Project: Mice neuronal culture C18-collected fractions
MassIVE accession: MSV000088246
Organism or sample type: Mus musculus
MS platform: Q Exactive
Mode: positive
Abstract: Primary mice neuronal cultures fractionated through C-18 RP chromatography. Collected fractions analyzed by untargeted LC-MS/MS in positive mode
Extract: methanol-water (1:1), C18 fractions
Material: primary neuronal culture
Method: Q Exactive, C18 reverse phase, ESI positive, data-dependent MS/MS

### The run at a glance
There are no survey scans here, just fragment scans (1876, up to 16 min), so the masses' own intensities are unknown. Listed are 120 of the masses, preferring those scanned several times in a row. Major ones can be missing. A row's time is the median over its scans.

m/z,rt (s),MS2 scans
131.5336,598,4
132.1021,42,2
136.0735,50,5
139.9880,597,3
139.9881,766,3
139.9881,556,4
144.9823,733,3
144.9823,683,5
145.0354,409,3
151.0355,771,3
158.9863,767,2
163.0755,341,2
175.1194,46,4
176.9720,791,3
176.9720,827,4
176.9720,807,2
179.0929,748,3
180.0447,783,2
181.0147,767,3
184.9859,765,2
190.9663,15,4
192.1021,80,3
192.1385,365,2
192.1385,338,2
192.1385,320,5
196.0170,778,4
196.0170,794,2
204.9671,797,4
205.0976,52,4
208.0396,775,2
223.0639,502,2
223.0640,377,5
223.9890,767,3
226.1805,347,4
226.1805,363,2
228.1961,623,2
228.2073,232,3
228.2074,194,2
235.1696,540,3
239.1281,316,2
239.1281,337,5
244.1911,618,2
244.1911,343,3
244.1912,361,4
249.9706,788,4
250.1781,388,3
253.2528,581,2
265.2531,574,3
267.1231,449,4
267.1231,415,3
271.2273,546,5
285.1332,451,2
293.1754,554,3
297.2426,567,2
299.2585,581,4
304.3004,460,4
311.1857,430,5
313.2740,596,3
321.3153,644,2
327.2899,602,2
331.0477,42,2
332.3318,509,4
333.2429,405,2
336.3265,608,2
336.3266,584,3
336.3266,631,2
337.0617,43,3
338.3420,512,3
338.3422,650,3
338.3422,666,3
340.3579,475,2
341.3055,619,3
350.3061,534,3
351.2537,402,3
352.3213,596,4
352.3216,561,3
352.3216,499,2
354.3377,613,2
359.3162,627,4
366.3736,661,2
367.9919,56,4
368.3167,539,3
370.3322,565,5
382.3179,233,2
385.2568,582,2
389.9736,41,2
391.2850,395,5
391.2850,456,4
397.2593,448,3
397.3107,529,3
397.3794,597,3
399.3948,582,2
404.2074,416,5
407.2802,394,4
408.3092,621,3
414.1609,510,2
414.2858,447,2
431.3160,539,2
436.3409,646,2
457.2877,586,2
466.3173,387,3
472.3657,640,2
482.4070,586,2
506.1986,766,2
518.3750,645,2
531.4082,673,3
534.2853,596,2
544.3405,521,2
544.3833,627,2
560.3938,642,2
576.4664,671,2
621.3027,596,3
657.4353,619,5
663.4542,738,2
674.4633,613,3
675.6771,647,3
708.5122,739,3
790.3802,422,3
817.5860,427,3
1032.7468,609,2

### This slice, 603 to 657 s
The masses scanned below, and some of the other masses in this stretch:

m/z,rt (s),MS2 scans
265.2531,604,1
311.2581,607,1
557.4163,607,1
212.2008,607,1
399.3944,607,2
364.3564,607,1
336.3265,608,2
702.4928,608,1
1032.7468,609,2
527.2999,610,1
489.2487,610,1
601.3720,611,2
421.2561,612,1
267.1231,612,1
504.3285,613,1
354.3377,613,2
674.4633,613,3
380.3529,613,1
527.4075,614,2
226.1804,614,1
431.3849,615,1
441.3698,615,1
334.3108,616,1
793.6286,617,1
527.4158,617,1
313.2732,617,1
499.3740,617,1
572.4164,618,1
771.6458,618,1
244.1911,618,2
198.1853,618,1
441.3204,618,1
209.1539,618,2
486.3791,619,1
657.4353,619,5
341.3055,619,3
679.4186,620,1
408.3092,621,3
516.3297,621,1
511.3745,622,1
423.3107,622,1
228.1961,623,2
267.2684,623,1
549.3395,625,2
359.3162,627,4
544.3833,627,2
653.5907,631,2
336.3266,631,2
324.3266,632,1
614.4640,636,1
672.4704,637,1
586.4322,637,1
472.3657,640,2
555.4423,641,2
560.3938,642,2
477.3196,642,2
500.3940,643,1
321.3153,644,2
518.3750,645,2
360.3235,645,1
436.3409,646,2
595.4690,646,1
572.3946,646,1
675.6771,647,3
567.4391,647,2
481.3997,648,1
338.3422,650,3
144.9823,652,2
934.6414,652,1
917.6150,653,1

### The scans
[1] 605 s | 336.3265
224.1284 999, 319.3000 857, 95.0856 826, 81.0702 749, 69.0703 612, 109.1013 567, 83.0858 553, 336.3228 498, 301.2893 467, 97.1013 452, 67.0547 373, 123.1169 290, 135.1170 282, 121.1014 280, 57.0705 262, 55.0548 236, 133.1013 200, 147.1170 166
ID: Composition C22H42NO+; not identified further. Estimated probability 0.99.
Fragment ions:
- 336.3228 C22H42NO+ precursor
- 319.3000 C22H39O+ (NH3 lost)
- 301.2893 C22H37+ (H2O + NH3 lost)
- 147.1170 C11H15+
- 135.1170 C10H15+
- 133.1013 C10H13+
- 123.1169 C9H15+
- 121.1014 C9H13+
- 109.1013 C8H13+
- 97.1013 C7H13+
- 95.0856 C7H11+
- 83.0858 C6H11+
- 81.0702 C6H9+
- 69.0703 C5H9+
- 67.0547 C5H7+
- 57.0705 C4H9+
- 55.0548 C4H7+

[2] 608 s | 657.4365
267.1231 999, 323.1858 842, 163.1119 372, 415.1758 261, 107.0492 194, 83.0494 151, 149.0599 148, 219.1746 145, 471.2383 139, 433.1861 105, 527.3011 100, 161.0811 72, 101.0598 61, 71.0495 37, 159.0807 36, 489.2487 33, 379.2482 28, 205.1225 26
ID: [M+H]+ of C39H60O8; best candidate, uncertain: CC(C)(C)c1cc(CCC(=O)OCC(CO)(CO)COC(=O)CCc2cc(C(C)(C)C)c(O)c(C(C)(C)C)c2)cc(C(C)(C)C)c1O. Estimated probability 0.62. Likely class: Benzene and substituted derivatives.
Chance of each structure for C39H60O8 [M+H]+:
- CC(C)(C)c1cc(CCC(=O)OCC(CO)(CO)COC(=O)CCc2cc(C(C)(C)C)c(O)c(C(C)(C)C)c2)cc(C(C)(C)C)c1O: 0.62
- CC(C)(C)c1cc(CCC(=O)OCC(C)(COC(=O)CCc2cc(C(C)(C)C)c(O)c(C(C)(C)C)c2)C(O)O)cc(C(C)(C)C)c1O: 0.07
- other: 0.31
Fragment ions:
- 527.3011 C31H43O7+ (C8H18O lost)
- 471.2383 C27H35O7+ (C12H26O lost)
- 433.1861 C23H29O8+
- 415.1758 C23H27O7+
- 323.1858 C18H27O5+
- 267.1231 C14H19O5+
- 219.1746 C15H23O+
- 163.1119 C11H15O+
- 161.0811 C7H13O4+
- 149.0599 C9H9O2+
- 107.0492 C7H7O+
- 101.0598 C5H9O2+
- 83.0494 C5H7O+

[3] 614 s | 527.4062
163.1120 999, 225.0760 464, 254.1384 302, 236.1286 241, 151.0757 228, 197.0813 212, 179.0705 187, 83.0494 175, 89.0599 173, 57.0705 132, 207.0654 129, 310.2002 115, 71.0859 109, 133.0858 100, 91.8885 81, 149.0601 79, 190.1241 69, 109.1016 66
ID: Low-mass fragments fit 163.1120 C11H15O+, 151.0757 C9H11O2+, 133.0858 C6H13O3+, 109.1016 C8H13+, 89.0599 C4H9O2+, 83.0494 C5H7O+, 71.0859 C5H11+, 57.0705 C4H9+. Possible markers: 89.0599 (polyethylene glycol unit).

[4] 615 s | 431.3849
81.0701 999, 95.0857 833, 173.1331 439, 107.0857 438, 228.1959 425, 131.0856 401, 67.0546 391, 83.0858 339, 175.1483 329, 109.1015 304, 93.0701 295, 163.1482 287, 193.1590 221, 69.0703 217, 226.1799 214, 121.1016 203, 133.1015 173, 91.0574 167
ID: Tentative formulas, best first: C24H51N2O4+ 0.70. Assuming C24H51N2O4+: fragment formulas: 228.1959 C13H26NO2+, 226.1799 C13H24NO2+, 193.1590 C13H21O+, 175.1483 C13H19+, 173.1331 C13H17+, 163.1482 C12H19+, 133.1015 C10H13+, 131.0856 C10H11+, 121.1016 C9H13+, 109.1015 C8H13+, 107.0857 C8H11+, 95.0857 C7H11+, 93.0701 C7H9+, 83.0858 C6H11+, 81.0701 C6H9+, 69.0703 C5H9+, 67.0546 C5H7+.

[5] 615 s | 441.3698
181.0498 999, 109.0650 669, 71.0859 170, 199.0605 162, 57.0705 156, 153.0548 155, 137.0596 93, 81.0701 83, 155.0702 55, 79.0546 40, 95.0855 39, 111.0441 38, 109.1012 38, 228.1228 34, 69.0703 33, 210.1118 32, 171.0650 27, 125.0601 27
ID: Low-mass fragments fit 155.0702 C8H11O3+, 153.0548 C8H9O3+, 109.0650 C7H9O+, 81.0701 C6H9+, 71.0859 C5H11+, 57.0705 C4H9+.

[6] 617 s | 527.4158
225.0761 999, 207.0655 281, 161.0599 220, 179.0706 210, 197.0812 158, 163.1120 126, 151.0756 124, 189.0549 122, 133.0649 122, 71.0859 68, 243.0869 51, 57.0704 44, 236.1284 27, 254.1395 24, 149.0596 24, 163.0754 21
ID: Low-mass fragments fit 163.1120 C11H15O+, 71.0859 C5H11+.

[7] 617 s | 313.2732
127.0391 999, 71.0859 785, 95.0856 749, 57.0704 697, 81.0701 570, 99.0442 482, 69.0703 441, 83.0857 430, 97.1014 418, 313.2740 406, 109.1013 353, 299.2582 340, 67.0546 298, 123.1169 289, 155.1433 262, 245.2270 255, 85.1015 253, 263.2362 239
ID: Composition C19H37O3+; not identified further. Estimated probability 0.99.
Fragment ions:
- 313.2740 C19H37O3+ precursor
- 299.2582 C18H35O3+ (CH2 lost)
- 245.2270 C18H29+
- 155.1433 C10H19O+ (C9H18O2 lost)
- 123.1169 C9H15+ (C10H22O3 lost)
- 109.1013 C8H13+
- 99.0442 C5H7O2+
- 97.1014 C7H13+
- 95.0856 C7H11+
- 85.1015 C6H13+
- 83.0857 C6H11+
- 81.0701 C6H9+
- 71.0859 C5H11+
- 69.0703 C5H9+
- 67.0546 C5H7+
- 57.0704 C4H9+

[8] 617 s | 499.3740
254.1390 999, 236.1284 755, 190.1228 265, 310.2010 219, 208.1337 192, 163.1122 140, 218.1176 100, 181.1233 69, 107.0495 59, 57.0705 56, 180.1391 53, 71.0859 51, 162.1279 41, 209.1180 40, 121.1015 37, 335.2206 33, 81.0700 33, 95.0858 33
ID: Best ion formula, uncertain: C27H51N2O6+. Estimated probability 0.61.
Fragment ions:
- 310.2010 C17H28NO4+ (C10H23NO2 lost)
- 254.1390 C13H20NO4+
- 236.1284 C13H18NO3+
- 218.1176 C13H16NO2+
- 208.1337 C12H18NO2+
- 190.1228 C12H16NO+
- 181.1233 C11H17O2+
- 180.1391 C11H18NO+
- 163.1122 C11H15O+
- 162.1279 C11H16N+
- 107.0495 C7H7O+
- 71.0859 C5H11+
- 57.0705 C4H9+

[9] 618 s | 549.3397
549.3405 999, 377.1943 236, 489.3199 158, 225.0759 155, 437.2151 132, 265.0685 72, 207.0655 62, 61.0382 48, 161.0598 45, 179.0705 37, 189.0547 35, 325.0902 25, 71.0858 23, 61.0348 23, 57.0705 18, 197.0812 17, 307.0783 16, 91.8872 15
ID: Tentative formulas, best first: C27H53N2O5S2+ 0.10. Mass differences fit C2H4O2 to 489.3199. Low-mass fragments fit 71.0858 C5H11+, 57.0705 C4H9+.

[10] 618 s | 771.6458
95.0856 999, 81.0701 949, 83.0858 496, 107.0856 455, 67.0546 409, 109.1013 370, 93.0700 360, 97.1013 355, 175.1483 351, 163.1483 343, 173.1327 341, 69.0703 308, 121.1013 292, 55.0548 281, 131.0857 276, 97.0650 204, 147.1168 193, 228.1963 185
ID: Low-mass fragments fit 173.1327 C13H17+, 163.1483 C12H19+, 147.1168 C11H15+, 131.0857 C10H11+, 121.1013 C9H13+, 109.1013 C8H13+, 107.0856 C8H11+, 97.1013 C7H13+, 97.0650 C6H9O+, 95.0856 C7H11+, 93.0700 C7H9+, 83.0858 C6H11+, 81.0701 C6H9+, 69.0703 C5H9+, 67.0546 C5H7+, 55.0548 C4H7+.

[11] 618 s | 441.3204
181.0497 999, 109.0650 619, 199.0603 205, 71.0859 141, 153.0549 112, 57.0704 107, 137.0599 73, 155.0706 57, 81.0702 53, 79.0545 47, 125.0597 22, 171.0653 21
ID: Best ion formula, uncertain: C25H45O6+. Estimated probability 0.59.
Chance of each structure for C25H44O6 [M+H]+:
- 3,4-bis(2-ethylhexoxycarbonyl)cyclohexane-1-carboxylic acid, CCCCC(CC)COC(=O)C1CCC(C(=O)O)CC1C(=O)OCC(CC)CCCC: 0.09
- 3,5-bis(2-ethylhexoxycarbonyl)cyclohexane-1-carboxylic acid, CCCCC(CC)COC(=O)C1CC(C(=O)O)CC(C(=O)OCC(CC)CCCC)C1: 0.05
- 2,5-bis(2-ethylhexoxycarbonyl)cyclohexane-1-carboxylic acid, CCCCC(CC)COC(=O)C1CCC(C(=O)OCC(CC)CCCC)C(C(=O)O)C1: 0.05
- CC(C)CCCCCOC(=O)C1CCC(C(=O)O)CC1C(=O)OCCCCCC(C)C: 0.04
- 3,4-bis(octoxycarbonyl)cyclohexane-1-carboxylic acid, CCCCCCCCOC(=O)C1CCC(C(=O)O)CC1C(=O)OCCCCCCCC: 0.03
- other: 0.74
Fragment ions:
- 199.0603 C9H11O5+
- 181.0497 C9H9O4+
- 155.0706 C8H11O3+
- 153.0549 C8H9O3+
- 137.0599 C8H9O2+
- 109.0650 C7H9O+
- 81.0702 C6H9+
- 79.0545 C6H7+
- 71.0859 C5H11+
- 57.0704 C4H9+

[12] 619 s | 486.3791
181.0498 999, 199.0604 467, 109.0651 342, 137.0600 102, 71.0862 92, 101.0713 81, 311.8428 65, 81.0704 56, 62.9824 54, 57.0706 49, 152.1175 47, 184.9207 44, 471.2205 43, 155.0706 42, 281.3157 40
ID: Low-mass fragments fit 137.0600 C8H9O2+, 109.0651 C7H9O+, 101.0713 C4H9N2O+, 81.0704 C6H9+, 71.0862 C5H11+.

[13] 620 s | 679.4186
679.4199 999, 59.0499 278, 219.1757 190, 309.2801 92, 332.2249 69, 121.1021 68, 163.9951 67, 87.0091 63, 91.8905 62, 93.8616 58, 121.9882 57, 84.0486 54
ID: This mass peaks at the same time as that of scan 2, and together they fit one molecule, C39H60O8, as [M+H]+ there and [M+Na]+ here. The ion is then C39H60NaO8+.

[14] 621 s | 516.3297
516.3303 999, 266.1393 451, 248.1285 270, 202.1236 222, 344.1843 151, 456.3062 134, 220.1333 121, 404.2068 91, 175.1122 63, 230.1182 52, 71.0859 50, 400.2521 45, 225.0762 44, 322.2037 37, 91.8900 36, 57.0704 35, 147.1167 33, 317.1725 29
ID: Low-mass fragments fit 147.1167 C11H15+, 71.0859 C5H11+, 57.0704 C4H9+.

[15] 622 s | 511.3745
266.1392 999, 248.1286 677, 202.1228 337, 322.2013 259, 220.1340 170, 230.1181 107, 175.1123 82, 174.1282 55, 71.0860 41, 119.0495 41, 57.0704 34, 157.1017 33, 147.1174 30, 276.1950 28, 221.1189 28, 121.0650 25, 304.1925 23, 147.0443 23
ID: Tentative formulas, best first: C28H51N2O6+ 0.76. Assuming C28H51N2O6+: fragment formulas: 322.2013 C18H28NO4+, 266.1392 C14H20NO4+, 248.1286 C14H18NO3+, 230.1181 C14H16NO2+, 220.1340 C13H18NO2+, 202.1228 C13H16NO+, 175.1123 C12H15O+, 174.1282 C12H16N+, 119.0495 C8H7O+, 71.0860 C5H11+.

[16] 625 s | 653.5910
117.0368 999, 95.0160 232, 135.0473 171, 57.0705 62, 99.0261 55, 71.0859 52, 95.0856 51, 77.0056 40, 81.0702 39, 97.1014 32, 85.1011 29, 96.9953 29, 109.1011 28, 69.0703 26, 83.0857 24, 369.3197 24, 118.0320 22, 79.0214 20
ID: Tentative formulas, best first: C41H81O3S+ 0.11. Low-mass fragments fit 95.0856 C7H11+, 71.0859 C5H11+, 57.0705 C4H9+.

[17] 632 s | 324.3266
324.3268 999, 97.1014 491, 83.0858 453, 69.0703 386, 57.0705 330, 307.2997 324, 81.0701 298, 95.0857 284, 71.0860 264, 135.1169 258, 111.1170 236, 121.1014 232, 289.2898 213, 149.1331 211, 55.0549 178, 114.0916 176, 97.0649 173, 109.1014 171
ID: Likely the lipid FA 21:1 amide (C21H41NO, [M+H]+). Estimated probability 0.75.
Fragment ions:
- 324.3268 C21H42NO+ precursor
- 307.2997 C21H39O+ (NH3 lost)
- 289.2898 C21H37+ (H2O + NH3 lost)
- 149.1331 C11H17+
- 135.1169 C10H15+
- 121.1014 C9H13+
- 114.0916 C6H12NO+
- 111.1170 C8H15+
- 109.1014 C8H13+
- 97.1014 C7H13+
- 97.0649 C6H9O+
- 95.0857 C7H11+
- 83.0858 C6H11+
- 81.0701 C6H9+
- 71.0860 C5H11+
- 69.0703 C5H9+
- 57.0705 C4H9+
- 55.0549 C4H7+

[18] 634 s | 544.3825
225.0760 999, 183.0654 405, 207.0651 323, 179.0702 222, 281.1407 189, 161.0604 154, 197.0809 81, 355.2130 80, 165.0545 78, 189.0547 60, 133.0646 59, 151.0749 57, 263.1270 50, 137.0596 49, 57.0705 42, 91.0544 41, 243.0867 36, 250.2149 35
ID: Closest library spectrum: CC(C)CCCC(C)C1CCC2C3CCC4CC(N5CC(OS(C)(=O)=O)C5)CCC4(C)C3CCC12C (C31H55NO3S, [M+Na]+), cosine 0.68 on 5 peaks; too weak to name it. Low-mass fragments fit 133.0646 C9H9O+.

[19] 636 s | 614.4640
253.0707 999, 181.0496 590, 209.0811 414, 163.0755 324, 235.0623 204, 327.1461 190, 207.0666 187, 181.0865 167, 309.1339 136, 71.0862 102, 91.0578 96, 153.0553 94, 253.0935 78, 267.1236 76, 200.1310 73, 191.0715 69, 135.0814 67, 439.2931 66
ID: Best ion formula, uncertain: C34H64NO8+. Estimated probability 0.53.
Chance of each structure for C34H60O8 [M+NH4]+:
- CCCCC(CC)COC(=O)C1CC(C(=O)OCC(CC)CCCC)C(C(=O)OCC(CC)CCCC)CC1C(=O)O: 0.07
- 4,5-bis(dodecoxycarbonyl)cyclohexane-1,2-dicarboxylic acid, CCCCCCCCCCCCOC(=O)C1CC(C(=O)O)C(C(=O)O)CC1C(=O)OCCCCCCCCCCCC: 0.04
- CC(C)CCCOC(=O)C1CC(C(=O)OCCCC(C)C)C(C(=O)OCCCC(C)C)CC1C(=O)OCCCC(C)C: 0.03
- CC(C)CCCCCCCCCOC(=O)C1CC(C(=O)O)C(C(=O)O)CC1C(=O)OCCCCCCCCCC(C)C: 0.03
- other: 0.83
Fragment ions:
- 309.1339 C16H21O6+
- 267.1236 C14H19O5+
- 253.0707 C12H13O6+
- 209.0811 C11H13O4+
- 191.0715 C11H11O3+
- 181.0865 C10H13O3+
- 181.0496 C9H9O4+
- 163.0755 C10H11O2+
- 153.0553 C8H9O3+
- 135.0814 C9H11O+
- 71.0862 C5H11+

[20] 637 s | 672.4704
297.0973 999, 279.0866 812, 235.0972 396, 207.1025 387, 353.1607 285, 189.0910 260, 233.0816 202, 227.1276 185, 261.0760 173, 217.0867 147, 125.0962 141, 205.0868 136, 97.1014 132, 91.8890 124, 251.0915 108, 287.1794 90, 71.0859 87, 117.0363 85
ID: Low-mass fragments fit 125.0962 C8H13O+, 97.1014 C7H13+, 71.0859 C5H11+.

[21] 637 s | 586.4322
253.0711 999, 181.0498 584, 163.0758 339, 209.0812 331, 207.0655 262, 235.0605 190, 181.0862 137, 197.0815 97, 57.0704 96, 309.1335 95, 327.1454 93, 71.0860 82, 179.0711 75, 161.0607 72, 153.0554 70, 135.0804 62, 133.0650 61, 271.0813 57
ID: Ion C32H60NO8+, likely [M+NH4]+ of C32H56O8; structure open. Estimated probability 0.77.
Fragment ions:
- 309.1335 C16H21O6+
- 271.0813 C12H15O7+
- 253.0711 C12H13O6+
- 235.0605 C12H11O5+
- 209.0812 C11H13O4+
- 207.0655 C11H11O4+
- 197.0815 C10H13O4+
- 181.0862 C10H13O3+
- 181.0498 C9H9O4+
- 179.0711 C10H11O3+
- 163.0758 C10H11O2+
- 161.0607 C10H9O2+
- 153.0554 C8H9O3+
- 135.0804 C9H11O+
- 133.0650 C9H9O+
- 71.0860 C5H11+
- 57.0704 C4H9+

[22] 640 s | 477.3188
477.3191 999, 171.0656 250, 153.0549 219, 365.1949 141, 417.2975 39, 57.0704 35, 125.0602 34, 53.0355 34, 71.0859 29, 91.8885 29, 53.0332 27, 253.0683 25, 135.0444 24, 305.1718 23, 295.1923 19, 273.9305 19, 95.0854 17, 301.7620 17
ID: Best ion formula, uncertain: C26H46NaO6+. Estimated probability 0.69.
Fragment ions:
- 477.3191 C26H46NaO6+ precursor
- 417.2975 C24H42NaO4+ (C2H4O2 lost)
- 365.1949 C18H30NaO6+ (C8H16 lost)
- 305.1718 C16H26NaO4+ (C10H20O2 lost)
- 253.0683 C10H14NaO6+
- 171.0656 C8H11O4+
- 153.0549 C8H9O3+
- 135.0444 C8H7O2+
- 125.0602 C7H9O2+
- 95.0854 C7H11+
- 71.0859 C5H11+
- 57.0704 C4H9+

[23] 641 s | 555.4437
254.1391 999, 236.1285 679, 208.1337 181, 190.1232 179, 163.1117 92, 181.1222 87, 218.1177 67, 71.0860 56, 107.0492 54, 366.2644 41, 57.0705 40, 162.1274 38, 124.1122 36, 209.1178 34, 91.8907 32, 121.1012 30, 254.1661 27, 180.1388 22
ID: Low-mass fragments fit 163.1117 C11H15O+, 107.0492 C7H7O+, 71.0860 C5H11+.

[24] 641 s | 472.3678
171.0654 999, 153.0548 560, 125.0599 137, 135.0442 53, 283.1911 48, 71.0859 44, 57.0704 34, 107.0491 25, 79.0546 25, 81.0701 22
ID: Low-mass fragments fit 171.0654 C8H11O4+, 153.0548 C8H9O3+, 125.0599 C7H9O2+.

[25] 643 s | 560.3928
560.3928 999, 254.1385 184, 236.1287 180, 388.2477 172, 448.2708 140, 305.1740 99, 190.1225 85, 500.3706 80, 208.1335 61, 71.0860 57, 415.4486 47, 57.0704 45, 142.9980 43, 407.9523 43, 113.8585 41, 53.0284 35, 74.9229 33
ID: Best ion formula, uncertain: C31H55NNaO6+. Estimated probability 0.66.
Fragment ions:
- 560.3928 C31H55NNaO6+ precursor
- 500.3706 C29H51NNaO4+ (C2H4O2 lost)
- 388.2477 C21H35NNaO4+ (C10H20O2 lost)
- 254.1385 C13H20NO4+
- 236.1287 C13H18NO3+
- 208.1335 C12H18NO2+
- 190.1225 C12H16NO+
- 142.9980 C5H3O5+
- 71.0860 C5H11+
- 57.0704 C4H9+

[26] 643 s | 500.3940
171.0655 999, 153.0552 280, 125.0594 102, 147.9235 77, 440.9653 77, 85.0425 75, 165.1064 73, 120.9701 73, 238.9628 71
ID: Ion C28H54NO6+, likely [M+NH4]+ of C28H50O6; structure open. Estimated probability 0.90. Likely class: Carboxylic acids and derivatives.
Fragment ions:
- 171.0655 C8H11O4+
- 153.0552 C8H9O3+
- 125.0594 C7H9O2+

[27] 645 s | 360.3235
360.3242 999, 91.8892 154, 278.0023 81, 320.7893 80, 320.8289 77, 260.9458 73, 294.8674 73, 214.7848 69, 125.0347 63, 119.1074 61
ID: Composition C22H43NNaO+; not identified further. Another ion of the same compound would help confirm this.

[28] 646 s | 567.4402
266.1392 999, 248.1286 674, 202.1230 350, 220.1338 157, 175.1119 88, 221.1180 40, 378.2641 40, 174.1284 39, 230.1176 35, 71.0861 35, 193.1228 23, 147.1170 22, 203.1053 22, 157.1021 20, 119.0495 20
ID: Best ion formula, uncertain: C32H59N2O6+. Estimated probability 0.66.
Fragment ions:
- 378.2641 C22H36NO4+ (C10H23NO2 lost)
- 266.1392 C14H20NO4+
- 248.1286 C14H18NO3+
- 221.1180 C13H17O3+
- 220.1338 C13H18NO2+
- 202.1230 C13H16NO+
- 175.1119 C12H15O+

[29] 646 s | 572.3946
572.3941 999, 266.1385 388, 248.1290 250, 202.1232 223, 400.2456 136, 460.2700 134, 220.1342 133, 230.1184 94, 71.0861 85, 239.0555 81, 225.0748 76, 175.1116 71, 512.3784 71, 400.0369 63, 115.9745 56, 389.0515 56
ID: Tentative formulas, best first: C34H54NO6+ 0.61. Assuming C34H54NO6+: assigned product ions: 460.2700 C26H38NO6+, 266.1385 C14H20NO4+, 248.1290 C14H18NO3+, 239.0555 C11H11O6+, 230.1184 C14H16NO2+, 220.1342 C13H18NO2+, 202.1232 C13H16NO+, 175.1116 C12H15O+, 71.0861 C5H11+.

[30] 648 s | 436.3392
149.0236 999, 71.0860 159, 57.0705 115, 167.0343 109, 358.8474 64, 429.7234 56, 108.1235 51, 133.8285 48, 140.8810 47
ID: Low-mass fragments fit 71.0860 C5H11+, 57.0705 C4H9+.

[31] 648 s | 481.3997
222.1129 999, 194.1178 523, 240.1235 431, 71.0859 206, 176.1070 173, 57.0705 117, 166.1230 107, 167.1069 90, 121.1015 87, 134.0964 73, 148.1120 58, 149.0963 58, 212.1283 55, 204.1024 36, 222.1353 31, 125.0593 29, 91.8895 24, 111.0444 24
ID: Ion C28H53N2O4+, likely [M+NH4]+ of C28H49NO4; structure open. Estimated probability 0.80.
Fragment ions:
- 240.1235 C12H18NO4+
- 222.1129 C12H16NO3+
- 212.1283 C11H18NO3+
- 194.1178 C11H16NO2+
- 176.1070 C11H14NO+
- 167.1069 C10H15O2+
- 166.1230 C10H16NO+
- 149.0963 C10H13O+
- 148.1120 C10H14N+
- 134.0964 C9H12N+
- 121.1015 C9H13+
- 71.0859 C5H11+
- 57.0705 C4H9+

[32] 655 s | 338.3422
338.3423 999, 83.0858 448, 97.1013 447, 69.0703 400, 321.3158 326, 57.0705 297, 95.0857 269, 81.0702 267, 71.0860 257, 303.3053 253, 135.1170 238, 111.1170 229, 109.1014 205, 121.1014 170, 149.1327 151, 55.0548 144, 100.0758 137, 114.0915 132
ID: FA 22:1 amide, C22H43NO, [M+H]+ (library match). Compound class: fatty acid amide.
Fragment ions:
- 338.3423 C22H44NO+ precursor
- 321.3158 C22H41O+ (NH3 lost)
- 303.3053 C22H39+ (H2O + NH3 lost)
- 149.1327 C11H17+
- 135.1170 C10H15+
- 121.1014 C9H13+
- 114.0915 C6H12NO+
- 111.1170 C8H15+
- 109.1014 C8H13+
- 100.0758 C5H10NO+
- 97.1013 C7H13+
- 95.0857 C7H11+
- 83.0858 C6H11+
- 81.0702 C6H9+
- 71.0860 C5H11+
- 69.0703 C5H9+
- 57.0705 C4H9+
- 55.0548 C4H7+

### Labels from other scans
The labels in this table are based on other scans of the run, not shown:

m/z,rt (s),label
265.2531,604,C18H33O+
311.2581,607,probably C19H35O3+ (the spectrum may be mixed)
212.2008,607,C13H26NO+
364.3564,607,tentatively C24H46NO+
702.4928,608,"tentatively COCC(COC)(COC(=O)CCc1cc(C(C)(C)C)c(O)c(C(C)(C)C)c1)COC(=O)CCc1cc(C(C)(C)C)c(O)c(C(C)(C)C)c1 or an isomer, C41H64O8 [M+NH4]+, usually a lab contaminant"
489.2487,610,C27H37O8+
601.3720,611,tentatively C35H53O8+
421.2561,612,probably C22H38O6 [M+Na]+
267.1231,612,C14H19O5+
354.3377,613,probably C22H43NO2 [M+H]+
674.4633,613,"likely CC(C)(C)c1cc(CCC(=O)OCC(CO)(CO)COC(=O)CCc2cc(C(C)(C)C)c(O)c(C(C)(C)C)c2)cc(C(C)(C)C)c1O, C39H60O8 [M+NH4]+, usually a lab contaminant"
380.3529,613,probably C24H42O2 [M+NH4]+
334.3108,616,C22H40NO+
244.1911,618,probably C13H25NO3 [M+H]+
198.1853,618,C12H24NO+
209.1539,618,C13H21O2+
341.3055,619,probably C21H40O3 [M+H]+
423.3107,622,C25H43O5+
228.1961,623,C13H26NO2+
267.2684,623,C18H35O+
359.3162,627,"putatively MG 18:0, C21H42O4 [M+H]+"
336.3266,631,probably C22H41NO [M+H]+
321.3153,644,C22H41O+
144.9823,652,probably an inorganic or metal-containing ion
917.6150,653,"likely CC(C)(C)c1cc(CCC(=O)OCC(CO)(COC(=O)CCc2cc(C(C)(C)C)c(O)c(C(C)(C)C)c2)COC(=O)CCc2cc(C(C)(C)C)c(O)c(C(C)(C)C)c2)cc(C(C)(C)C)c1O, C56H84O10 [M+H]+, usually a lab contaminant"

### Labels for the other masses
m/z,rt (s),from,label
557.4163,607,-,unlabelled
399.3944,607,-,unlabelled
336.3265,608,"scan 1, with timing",probably [M+H-H2O]+ of the molecule that gives 354.3377 (C22H43NO2)
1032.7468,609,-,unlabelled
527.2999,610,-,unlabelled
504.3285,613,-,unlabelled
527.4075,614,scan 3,unlabelled
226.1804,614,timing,probably [M+H-H2O]+ of the molecule that gives 244.1911 (C13H25NO3)
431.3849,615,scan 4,unlabelled
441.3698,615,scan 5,unlabelled
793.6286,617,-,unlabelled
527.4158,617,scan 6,unlabelled
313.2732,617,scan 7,C19H37O3+
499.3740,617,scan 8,tentatively C27H51N2O6+
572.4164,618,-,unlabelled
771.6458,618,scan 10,unlabelled
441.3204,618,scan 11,tentatively C25H45O6+
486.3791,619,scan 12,unlabelled
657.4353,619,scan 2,"tentatively CC(C)(C)c1cc(CCC(=O)OCC(CO)(CO)COC(=O)CCc2cc(C(C)(C)C)c(O)c(C(C)(C)C)c2)cc(C(C)(C)C)c1O, C39H60O8 [M+H]+, usually a lab contaminant"
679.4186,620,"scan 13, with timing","probably [M+Na]+ of the molecule that gives 657.4353 (C39H60O8), usually a lab contaminant"
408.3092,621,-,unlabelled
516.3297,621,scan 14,unlabelled
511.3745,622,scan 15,unlabelled
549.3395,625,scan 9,unlabelled
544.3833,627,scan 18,unlabelled
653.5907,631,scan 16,unlabelled
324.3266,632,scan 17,"likely FA 21:1 amide, C21H41NO [M+H]+"
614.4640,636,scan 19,tentatively C34H64NO8+
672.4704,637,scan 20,unlabelled
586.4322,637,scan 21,probably C32H56O8 [M+NH4]+
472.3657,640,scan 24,unlabelled
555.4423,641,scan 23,unlabelled
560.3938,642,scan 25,tentatively C31H55NNaO6+
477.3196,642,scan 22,tentatively C26H46NaO6+
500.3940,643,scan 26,probably C28H50O6 [M+NH4]+
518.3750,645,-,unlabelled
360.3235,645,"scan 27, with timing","probably [M+Na]+ of the molecule that gives 338.3422 (putatively FA 22:1 amide), usually a lab contaminant"
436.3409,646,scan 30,unlabelled
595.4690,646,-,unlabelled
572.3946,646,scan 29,unlabelled
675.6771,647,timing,"probably [2M+H]+ of the molecule that gives 338.3422 (putatively FA 22:1 amide), usually a lab contaminant"
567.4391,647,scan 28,tentatively C32H59N2O6+
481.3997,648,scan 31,probably C28H49NO4 [M+NH4]+
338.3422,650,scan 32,"putatively FA 22:1 amide, C22H43NO [M+H]+, usually a lab contaminant"
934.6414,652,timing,"probably [M+NH4]+ of the molecule that gives 917.6150 (C56H84O10), usually a lab contaminant"

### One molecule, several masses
- At 613 s, 2 masses probably come from one molecule, C22H43NO2: 354.3377 [M+H]+ and 336.3265 [M+H-H2O]+.
- At 618 s, 2 masses probably come from one molecule, C13H25NO3: 244.1911 [M+H]+ and 226.1804 [M+H-H2O]+.
- At 619 s, 2 masses probably come from one molecule, tentatively CC(C)(C)c1cc(CCC(=O)OCC(CO)(CO)COC(=O)CCc2cc(C(C)(C)C)c(O)c(C(C)(C)C)c2)cc(C(C)(C)C)c1O (C39H60O8), usually a lab contaminant: 657.4353 [M+H]+ and 679.4186 [M+Na]+.
- At 650 s, 3 masses probably come from one molecule, putatively FA 22:1 amide (C22H43NO), usually a lab contaminant: 338.3422 [M+H]+, 360.3235 [M+Na]+ and 675.6771 [2M+H]+.
- At 653 s, 2 masses probably come from one molecule, likely CC(C)(C)c1cc(CCC(=O)OCC(CO)(COC(=O)CCc2cc(C(C)(C)C)c(O)c(C(C)(C)C)c2)COC(=O)CCc2cc(C(C)(C)C)c(O)c(C(C)(C)C)c2)cc(C(C)(C)C)c1O (C56H84O10), usually a lab contaminant: 917.6150 [M+H]+ and 934.6414 [M+NH4]+.